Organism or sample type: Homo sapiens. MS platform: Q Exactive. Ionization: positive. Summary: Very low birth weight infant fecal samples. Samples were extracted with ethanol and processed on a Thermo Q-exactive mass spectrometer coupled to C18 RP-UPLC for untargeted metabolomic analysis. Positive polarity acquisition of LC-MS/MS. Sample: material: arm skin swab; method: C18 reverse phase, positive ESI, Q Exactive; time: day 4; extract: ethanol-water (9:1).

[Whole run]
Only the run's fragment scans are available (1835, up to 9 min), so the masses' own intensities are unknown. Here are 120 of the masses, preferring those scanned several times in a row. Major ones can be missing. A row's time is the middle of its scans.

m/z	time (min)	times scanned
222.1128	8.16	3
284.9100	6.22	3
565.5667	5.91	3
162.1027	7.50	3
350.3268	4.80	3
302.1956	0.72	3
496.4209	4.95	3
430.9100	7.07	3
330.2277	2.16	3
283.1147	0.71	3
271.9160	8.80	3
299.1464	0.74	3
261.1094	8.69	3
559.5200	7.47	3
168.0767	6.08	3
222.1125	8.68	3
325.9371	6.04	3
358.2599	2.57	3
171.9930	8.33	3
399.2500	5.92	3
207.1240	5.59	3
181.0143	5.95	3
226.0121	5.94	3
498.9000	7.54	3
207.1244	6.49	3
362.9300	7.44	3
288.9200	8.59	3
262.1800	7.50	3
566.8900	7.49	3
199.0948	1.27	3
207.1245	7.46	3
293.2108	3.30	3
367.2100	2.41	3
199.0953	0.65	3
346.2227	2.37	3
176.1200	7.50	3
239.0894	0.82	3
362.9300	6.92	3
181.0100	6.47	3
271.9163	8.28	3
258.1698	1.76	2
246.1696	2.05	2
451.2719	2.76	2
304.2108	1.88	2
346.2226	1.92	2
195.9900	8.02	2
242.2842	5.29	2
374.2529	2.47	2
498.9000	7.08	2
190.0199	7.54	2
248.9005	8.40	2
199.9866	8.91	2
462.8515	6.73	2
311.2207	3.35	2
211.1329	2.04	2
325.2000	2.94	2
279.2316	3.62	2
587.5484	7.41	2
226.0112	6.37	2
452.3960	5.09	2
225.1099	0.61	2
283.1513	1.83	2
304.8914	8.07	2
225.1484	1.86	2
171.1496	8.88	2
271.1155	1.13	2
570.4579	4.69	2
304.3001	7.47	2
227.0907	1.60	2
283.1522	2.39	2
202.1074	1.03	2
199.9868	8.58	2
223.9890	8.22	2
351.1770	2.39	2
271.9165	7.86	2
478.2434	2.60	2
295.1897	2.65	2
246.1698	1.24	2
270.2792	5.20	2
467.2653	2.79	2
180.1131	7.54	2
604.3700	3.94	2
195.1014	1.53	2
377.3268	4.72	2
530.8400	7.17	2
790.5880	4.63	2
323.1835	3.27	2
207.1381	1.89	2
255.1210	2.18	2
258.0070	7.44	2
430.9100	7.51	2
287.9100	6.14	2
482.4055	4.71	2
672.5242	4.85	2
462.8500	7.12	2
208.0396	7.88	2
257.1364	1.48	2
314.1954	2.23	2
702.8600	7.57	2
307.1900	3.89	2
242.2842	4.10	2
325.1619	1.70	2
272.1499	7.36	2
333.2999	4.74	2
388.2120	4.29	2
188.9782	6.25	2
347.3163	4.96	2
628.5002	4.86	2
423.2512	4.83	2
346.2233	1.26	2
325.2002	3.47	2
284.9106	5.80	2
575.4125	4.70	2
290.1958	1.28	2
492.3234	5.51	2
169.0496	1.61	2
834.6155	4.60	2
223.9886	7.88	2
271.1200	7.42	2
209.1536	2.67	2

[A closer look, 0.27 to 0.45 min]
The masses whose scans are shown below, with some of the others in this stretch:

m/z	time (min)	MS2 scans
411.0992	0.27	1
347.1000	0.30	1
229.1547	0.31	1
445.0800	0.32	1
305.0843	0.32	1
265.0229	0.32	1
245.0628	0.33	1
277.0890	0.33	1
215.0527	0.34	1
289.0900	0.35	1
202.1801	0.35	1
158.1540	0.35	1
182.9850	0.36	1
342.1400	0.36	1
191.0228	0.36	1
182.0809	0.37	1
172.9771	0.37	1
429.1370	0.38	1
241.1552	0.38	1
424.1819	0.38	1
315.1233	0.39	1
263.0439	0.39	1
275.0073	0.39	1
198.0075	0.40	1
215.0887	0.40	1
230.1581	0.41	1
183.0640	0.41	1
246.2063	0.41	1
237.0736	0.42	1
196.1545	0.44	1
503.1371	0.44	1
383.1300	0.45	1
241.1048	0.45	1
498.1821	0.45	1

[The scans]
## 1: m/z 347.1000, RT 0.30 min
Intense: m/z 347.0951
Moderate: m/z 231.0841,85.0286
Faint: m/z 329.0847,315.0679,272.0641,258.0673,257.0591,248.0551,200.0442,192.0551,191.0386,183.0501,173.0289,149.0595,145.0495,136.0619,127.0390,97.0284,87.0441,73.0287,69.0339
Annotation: By mass alone: 136.0619 C5H6N5+, 127.0390 C6H7O3+, 97.0284 C5H5O2+, 87.0441 C4H7O2+, 85.0286 C4H5O2+, 73.0287 C3H5O2+, 69.0339 C4H5O+.

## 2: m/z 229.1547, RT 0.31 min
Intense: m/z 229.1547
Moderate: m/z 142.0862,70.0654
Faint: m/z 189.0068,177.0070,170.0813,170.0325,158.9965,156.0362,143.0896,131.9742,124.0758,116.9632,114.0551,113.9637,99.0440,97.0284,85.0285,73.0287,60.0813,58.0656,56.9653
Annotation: C11H21N2O3+; most likely C11H20N2O3 as [M+H]+. No structure assigned.
Peak formulas, by exact mass:
- m/z 58.0656 C3H8N+
- m/z 60.0813 C3H10N+
- m/z 70.0654 C4H8N+
- m/z 73.0287 C3H5O2+
- m/z 85.0285 C4H5O2+
- m/z 97.0284 C5H5O2+
- m/z 99.0440 C5H7O2+
- m/z 114.0551 C5H8NO2+
- m/z 124.0758 C7H10NO+
- m/z 142.0862 C7H12NO2+ loss of C4H9NO
- m/z 170.0813 C8H12NO3+ loss of C3H9N
- m/z 229.1547 precursor

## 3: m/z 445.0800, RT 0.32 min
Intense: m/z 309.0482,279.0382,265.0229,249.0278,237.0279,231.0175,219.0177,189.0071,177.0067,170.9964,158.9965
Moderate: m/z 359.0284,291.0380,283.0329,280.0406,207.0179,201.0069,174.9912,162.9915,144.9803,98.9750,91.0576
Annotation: Tentative formulas, best first: C12H22N4O10PS+, score 0.09.

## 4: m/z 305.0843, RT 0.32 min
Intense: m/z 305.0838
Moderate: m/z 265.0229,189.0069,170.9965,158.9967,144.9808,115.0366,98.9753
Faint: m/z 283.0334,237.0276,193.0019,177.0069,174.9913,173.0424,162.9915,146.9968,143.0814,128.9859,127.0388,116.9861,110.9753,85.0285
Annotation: Reads as metal adduct ion.

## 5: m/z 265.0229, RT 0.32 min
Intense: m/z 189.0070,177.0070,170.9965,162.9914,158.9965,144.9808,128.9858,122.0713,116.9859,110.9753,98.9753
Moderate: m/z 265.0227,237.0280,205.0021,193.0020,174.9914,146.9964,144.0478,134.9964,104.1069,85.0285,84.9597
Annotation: Probably not a sample metabolite as such: calcium adduct ion, CaC7H13O8+. This scan alone may not settle the call.

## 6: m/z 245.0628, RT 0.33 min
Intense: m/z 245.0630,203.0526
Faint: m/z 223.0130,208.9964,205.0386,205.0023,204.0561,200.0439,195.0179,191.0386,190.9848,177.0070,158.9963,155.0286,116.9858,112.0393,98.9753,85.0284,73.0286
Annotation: C8H14NaO7+; most likely C8H14O7 as [M+Na]+. No structure assigned. This scan alone may not settle the call.
Peak formulas, by exact mass:
- m/z 73.0286 C3H5O2+
- m/z 85.0284 C4H5O2+
- m/z 203.0526 C6H12NaO6+ loss of C2H2O
- m/z 245.0630 precursor

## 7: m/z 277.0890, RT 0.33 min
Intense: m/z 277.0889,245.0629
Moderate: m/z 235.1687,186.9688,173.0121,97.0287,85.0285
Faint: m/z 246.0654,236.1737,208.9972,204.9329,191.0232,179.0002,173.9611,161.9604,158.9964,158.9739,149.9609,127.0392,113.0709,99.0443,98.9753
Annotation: Reads as metal adduct ion.

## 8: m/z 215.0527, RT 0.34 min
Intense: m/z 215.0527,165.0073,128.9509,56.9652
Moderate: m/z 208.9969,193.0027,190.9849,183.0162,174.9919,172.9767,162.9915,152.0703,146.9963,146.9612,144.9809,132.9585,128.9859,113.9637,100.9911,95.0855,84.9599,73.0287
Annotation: Best ion formula, uncertain: C7H12NaO6+. Another ion of the same compound would help confirm this. Some main peaks are unassigned, so the spectrum may be mixed.

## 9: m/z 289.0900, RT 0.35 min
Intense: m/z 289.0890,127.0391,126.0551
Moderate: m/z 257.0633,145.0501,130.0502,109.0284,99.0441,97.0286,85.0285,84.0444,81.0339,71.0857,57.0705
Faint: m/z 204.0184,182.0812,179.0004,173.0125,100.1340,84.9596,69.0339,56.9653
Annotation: Best ion formula, uncertain: C10H18NaO8+. Another ion of the same compound would help confirm this.
Peak formulas, by exact mass:
- m/z 57.0705 C4H9+
- m/z 69.0339 C4H5O+
- m/z 71.0857 C5H11+
- m/z 81.0339 C5H5O+
- m/z 85.0285 C4H5O2+
- m/z 97.0286 C5H5O2+
- m/z 99.0441 C5H7O2+
- m/z 109.0284 C6H5O2+
- m/z 127.0391 C6H7O3+
- m/z 145.0501 C6H9O4+
- m/z 257.0633 C9H14NaO7+ loss of CH4O
- m/z 289.0890 precursor

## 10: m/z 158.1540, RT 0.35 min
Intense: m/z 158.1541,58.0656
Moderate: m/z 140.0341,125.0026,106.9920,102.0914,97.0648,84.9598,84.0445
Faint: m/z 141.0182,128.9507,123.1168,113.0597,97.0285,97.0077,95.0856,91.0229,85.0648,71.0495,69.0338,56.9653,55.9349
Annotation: C9H20NO+; most likely C9H19NO as [M+H]+. No structure assigned.

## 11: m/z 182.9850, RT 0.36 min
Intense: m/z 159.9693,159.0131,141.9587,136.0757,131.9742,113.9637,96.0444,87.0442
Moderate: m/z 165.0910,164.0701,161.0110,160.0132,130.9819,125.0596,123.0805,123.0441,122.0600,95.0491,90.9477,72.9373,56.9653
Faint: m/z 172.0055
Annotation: Probably not a sample metabolite as such: iron adduct ion, FeC5H7N2O2+.

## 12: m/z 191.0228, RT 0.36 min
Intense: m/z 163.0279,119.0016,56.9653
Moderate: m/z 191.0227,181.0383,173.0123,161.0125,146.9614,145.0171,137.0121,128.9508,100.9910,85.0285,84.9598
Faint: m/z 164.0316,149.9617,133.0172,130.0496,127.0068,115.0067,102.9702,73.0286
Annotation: Probably not a sample metabolite as such: calcium adduct ion, CaC5H11O5+.

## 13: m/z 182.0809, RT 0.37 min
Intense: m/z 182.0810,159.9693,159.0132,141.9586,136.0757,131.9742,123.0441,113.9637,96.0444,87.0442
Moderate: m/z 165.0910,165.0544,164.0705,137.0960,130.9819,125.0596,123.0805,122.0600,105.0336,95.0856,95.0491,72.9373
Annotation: Best ion formula, uncertain: C9H12NO3+.

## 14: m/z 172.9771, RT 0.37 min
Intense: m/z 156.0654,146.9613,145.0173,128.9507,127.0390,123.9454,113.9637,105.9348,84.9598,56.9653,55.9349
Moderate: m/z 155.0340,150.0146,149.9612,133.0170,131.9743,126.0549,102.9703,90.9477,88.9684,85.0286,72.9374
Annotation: Probably not a sample metabolite as such: iron adduct ion, FeC4H7NO3+.

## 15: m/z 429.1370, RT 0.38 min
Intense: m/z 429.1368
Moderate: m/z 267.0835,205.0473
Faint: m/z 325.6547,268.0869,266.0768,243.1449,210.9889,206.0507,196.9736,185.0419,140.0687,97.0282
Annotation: [M+Na]+ of C17H26O11; a weak lead is COc1cc(C(O)C(O)CO)cc(OC)c1OC1OC(CO)C(O)C(O)C1O or something close to it. Likely class: Organooxygen compounds.
Peak formulas, by exact mass:
- m/z 185.0419 C6H10NaO5+
- m/z 205.0473 C9H10NaO4+
- m/z 267.0835 C11H16NaO6+
- m/z 429.1368 precursor

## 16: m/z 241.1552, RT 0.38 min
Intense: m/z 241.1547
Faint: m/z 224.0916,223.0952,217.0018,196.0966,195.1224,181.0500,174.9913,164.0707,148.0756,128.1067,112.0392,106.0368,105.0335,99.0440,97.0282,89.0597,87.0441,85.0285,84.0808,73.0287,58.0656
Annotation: Best ion formula, uncertain: C12H21N2O3+.
Peak formulas, by exact mass:
- m/z 58.0656 C3H8N+
- m/z 73.0287 C3H5O2+
- m/z 84.0808 C5H10N+
- m/z 85.0285 C4H5O2+
- m/z 87.0441 C4H7O2+
- m/z 97.0282 C5H5O2+
- m/z 99.0440 C5H7O2+
- m/z 105.0335 C7H5O+
- m/z 112.0392 C5H6NO2+
- m/z 128.1067 C7H14NO+
- m/z 148.0756 C9H10NO+
- m/z 164.0707 C9H10NO2+
- m/z 196.0966 C10H14NO3+ loss of C2H7N
- m/z 241.1547 precursor

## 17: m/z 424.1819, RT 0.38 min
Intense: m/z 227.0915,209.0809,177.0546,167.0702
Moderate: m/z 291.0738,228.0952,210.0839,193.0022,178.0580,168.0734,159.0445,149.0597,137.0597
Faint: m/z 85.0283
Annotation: Appears at about the same time as scan 15, and together they fit one molecule, C17H26O11, as [M+Na]+ there and [M+NH4]+ here. So this ion is probably C17H30NO11+.
Chance of each structure for C17H26O11 [M+NH4]+:
- COc1cc(C(O)C(O)CO)cc(OC)c1OC1OC(CO)C(O)C(O)C1O, p=0.15
- COc1cc(C(O)C(CO)OC2OC(CO)C(O)C(O)C2O)cc(OC)c1O, p=0.13
- COc1cc(C(OC2OC(CO)C(O)C(O)C2O)C(O)CO)cc(OC)c1O, p=0.12
- COc1cc(C(O)C(O)COC2OC(CO)C(O)C(O)C2O)cc(OC)c1O, p=0.03
- something else, p=0.57
Peak formulas, by exact mass:
- m/z 85.0283 C4H5O2+
- m/z 137.0597 C8H9O2+
- m/z 149.0597 C9H9O2+
- m/z 159.0445 C10H7O2+
- m/z 167.0702 C9H11O3+
- m/z 177.0546 C10H9O3+
- m/z 209.0809 C11H13O4+
- m/z 227.0915 C11H15O5+

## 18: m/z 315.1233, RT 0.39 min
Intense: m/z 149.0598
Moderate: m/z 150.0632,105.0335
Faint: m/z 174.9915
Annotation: [M+H]+ of C18H18O5, probably Diethylene glycol dibenzoate, O=C(OCCOCCOC(=O)c1ccccc1)c1ccccc1.
Chance of each structure for C18H18O5 [M+H]+:
- Diethylene glycol dibenzoate, O=C(OCCOCCOC(=O)c1ccccc1)c1ccccc1, p=0.84
- something else, p=0.16
Peak formulas, by exact mass:
- m/z 105.0335 C7H5O+ benzoyl
- m/z 149.0598 C9H9O2+ (piece *CCOC(=O)c1ccccc1)

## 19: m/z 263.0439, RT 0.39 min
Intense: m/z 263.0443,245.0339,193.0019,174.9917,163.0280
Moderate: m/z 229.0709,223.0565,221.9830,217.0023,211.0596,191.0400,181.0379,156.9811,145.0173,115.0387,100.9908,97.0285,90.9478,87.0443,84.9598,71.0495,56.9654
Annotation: Mass differences fit H2O to 245.0339. Tentative formulas, best first: C6H17O7P2+, score 0.65. The first would be C6H16O7P2 as [M+H]+. If C6H17O7P2+: peaks explained: 245.0339 C6H15O6P2+, 217.0023 C4H11O6P2+, 193.0019 C2H11O6P2+, 174.9917 C2H9O5P2+, 163.0280 C2H13O4P2+, 156.9811 C2H7O4P2+, 145.0173 C2H11O3P2+, 115.0387 C5H7O3+, 97.0285 C5H5O2+, 87.0443 C4H7O2+, 71.0495 C4H7O+.

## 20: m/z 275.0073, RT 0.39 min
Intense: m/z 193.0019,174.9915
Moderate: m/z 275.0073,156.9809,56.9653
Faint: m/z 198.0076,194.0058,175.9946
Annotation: Reads as metal adduct ion.

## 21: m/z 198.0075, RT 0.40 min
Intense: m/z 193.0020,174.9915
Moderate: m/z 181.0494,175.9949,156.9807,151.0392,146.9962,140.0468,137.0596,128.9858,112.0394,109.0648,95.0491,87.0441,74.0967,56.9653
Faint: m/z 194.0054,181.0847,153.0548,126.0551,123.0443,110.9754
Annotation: Reads as metal adduct ion.

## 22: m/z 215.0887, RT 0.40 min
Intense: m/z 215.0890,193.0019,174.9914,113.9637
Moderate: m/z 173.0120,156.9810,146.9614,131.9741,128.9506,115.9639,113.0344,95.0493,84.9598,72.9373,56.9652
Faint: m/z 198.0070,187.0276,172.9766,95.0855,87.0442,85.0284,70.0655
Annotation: Best ion formula, uncertain: C8H16NaO5+. Another ion of the same compound would help confirm this. Some main peaks are unassigned, so the spectrum may be mixed.

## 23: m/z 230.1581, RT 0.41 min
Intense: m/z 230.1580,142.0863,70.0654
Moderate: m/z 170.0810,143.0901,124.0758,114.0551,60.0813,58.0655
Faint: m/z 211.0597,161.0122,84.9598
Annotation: [M]+ of C11H21N2O3; best candidate, uncertain: Tmap, CC(C(=O)N1CCCC1C(=O)[O-])[N+](C)(C)C. Likely class: Carboxylic acids and derivatives. The selected precursor is its M+1 isotope peak.

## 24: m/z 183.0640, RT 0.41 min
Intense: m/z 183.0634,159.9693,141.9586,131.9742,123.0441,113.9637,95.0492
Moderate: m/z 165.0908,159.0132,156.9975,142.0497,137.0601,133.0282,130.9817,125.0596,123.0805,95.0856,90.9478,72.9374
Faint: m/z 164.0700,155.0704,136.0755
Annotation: Mass differences fit C2H4O2 to 123.0441. By mass alone: 142.0497 C6H8NO3+, 123.0805 C8H11O+, 123.0441 C7H7O2+, 95.0856 C7H11+, 95.0492 C6H7O+.

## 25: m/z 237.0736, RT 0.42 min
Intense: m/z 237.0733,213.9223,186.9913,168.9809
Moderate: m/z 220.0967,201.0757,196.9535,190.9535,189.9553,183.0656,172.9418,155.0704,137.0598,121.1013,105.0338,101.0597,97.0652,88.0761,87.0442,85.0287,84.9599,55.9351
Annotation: Best ion formula, uncertain: C10H14NaO5+. Another ion of the same compound would help confirm this.

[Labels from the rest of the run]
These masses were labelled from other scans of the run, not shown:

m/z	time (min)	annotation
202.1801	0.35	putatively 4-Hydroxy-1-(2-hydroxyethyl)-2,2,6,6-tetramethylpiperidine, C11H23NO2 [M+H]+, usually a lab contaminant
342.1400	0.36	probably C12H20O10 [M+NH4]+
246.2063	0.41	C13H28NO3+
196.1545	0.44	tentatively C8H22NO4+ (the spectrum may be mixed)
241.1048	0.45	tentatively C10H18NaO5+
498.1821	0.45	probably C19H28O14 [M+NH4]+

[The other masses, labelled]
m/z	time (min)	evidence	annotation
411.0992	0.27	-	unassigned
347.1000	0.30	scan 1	unassigned
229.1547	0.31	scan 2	probably C11H20N2O3 [M+H]+
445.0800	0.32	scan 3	unassigned
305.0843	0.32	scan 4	probably a metal adduct ion
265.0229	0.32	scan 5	probably a calcium adduct ion
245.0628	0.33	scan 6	probably C8H14O7 [M+Na]+
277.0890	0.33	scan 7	probably a metal adduct ion
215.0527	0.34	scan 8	tentatively C7H12NaO6+ (the spectrum may be mixed)
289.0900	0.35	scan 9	tentatively C10H18NaO8+
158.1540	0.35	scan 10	probably C9H19NO [M+H]+
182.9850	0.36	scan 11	probably an iron adduct ion
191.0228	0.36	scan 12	probably a calcium adduct ion
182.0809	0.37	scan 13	tentatively C9H12NO3+
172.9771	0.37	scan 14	probably an iron adduct ion
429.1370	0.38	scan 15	tentatively COc1cc(C(O)C(O)CO)cc(OC)c1OC1OC(CO)C(O)C(O)C1O or an isomer, C17H26O11 [M+Na]+
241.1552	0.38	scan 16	tentatively C12H21N2O3+
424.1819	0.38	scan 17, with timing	probably [M+NH4]+ of the molecule that gives 429.1370 (C17H26O11)
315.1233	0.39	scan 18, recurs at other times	likely Diethylene glycol dibenzoate, C18H18O5 [M+H]+, usually a lab contaminant (perhaps background, or a peak's tail)
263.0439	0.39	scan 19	unassigned
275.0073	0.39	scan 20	probably a metal adduct ion
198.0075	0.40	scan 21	probably a metal adduct ion
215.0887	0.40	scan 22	tentatively C8H16NaO5+ (the spectrum may be mixed)
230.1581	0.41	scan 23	perhaps an isotope peak of C11H21N2O3+
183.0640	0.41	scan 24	unassigned
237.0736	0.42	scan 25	tentatively C10H14NaO5+
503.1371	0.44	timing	probably [M+Na]+ of the molecule that gives 498.1821 (C19H28O14)
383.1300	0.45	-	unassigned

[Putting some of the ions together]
- At 0.38 min, 2 masses probably come from one molecule, tentatively COc1cc(C(O)C(O)CO)cc(OC)c1OC1OC(CO)C(O)C(O)C1O or an isomer (C17H26O11): 429.1370 [M+Na]+ and 424.1819 [M+NH4]+.
- At 0.45 min, 2 masses probably come from one molecule, C19H28O14: 498.1821 [M+NH4]+ and 503.1371 [M+Na]+.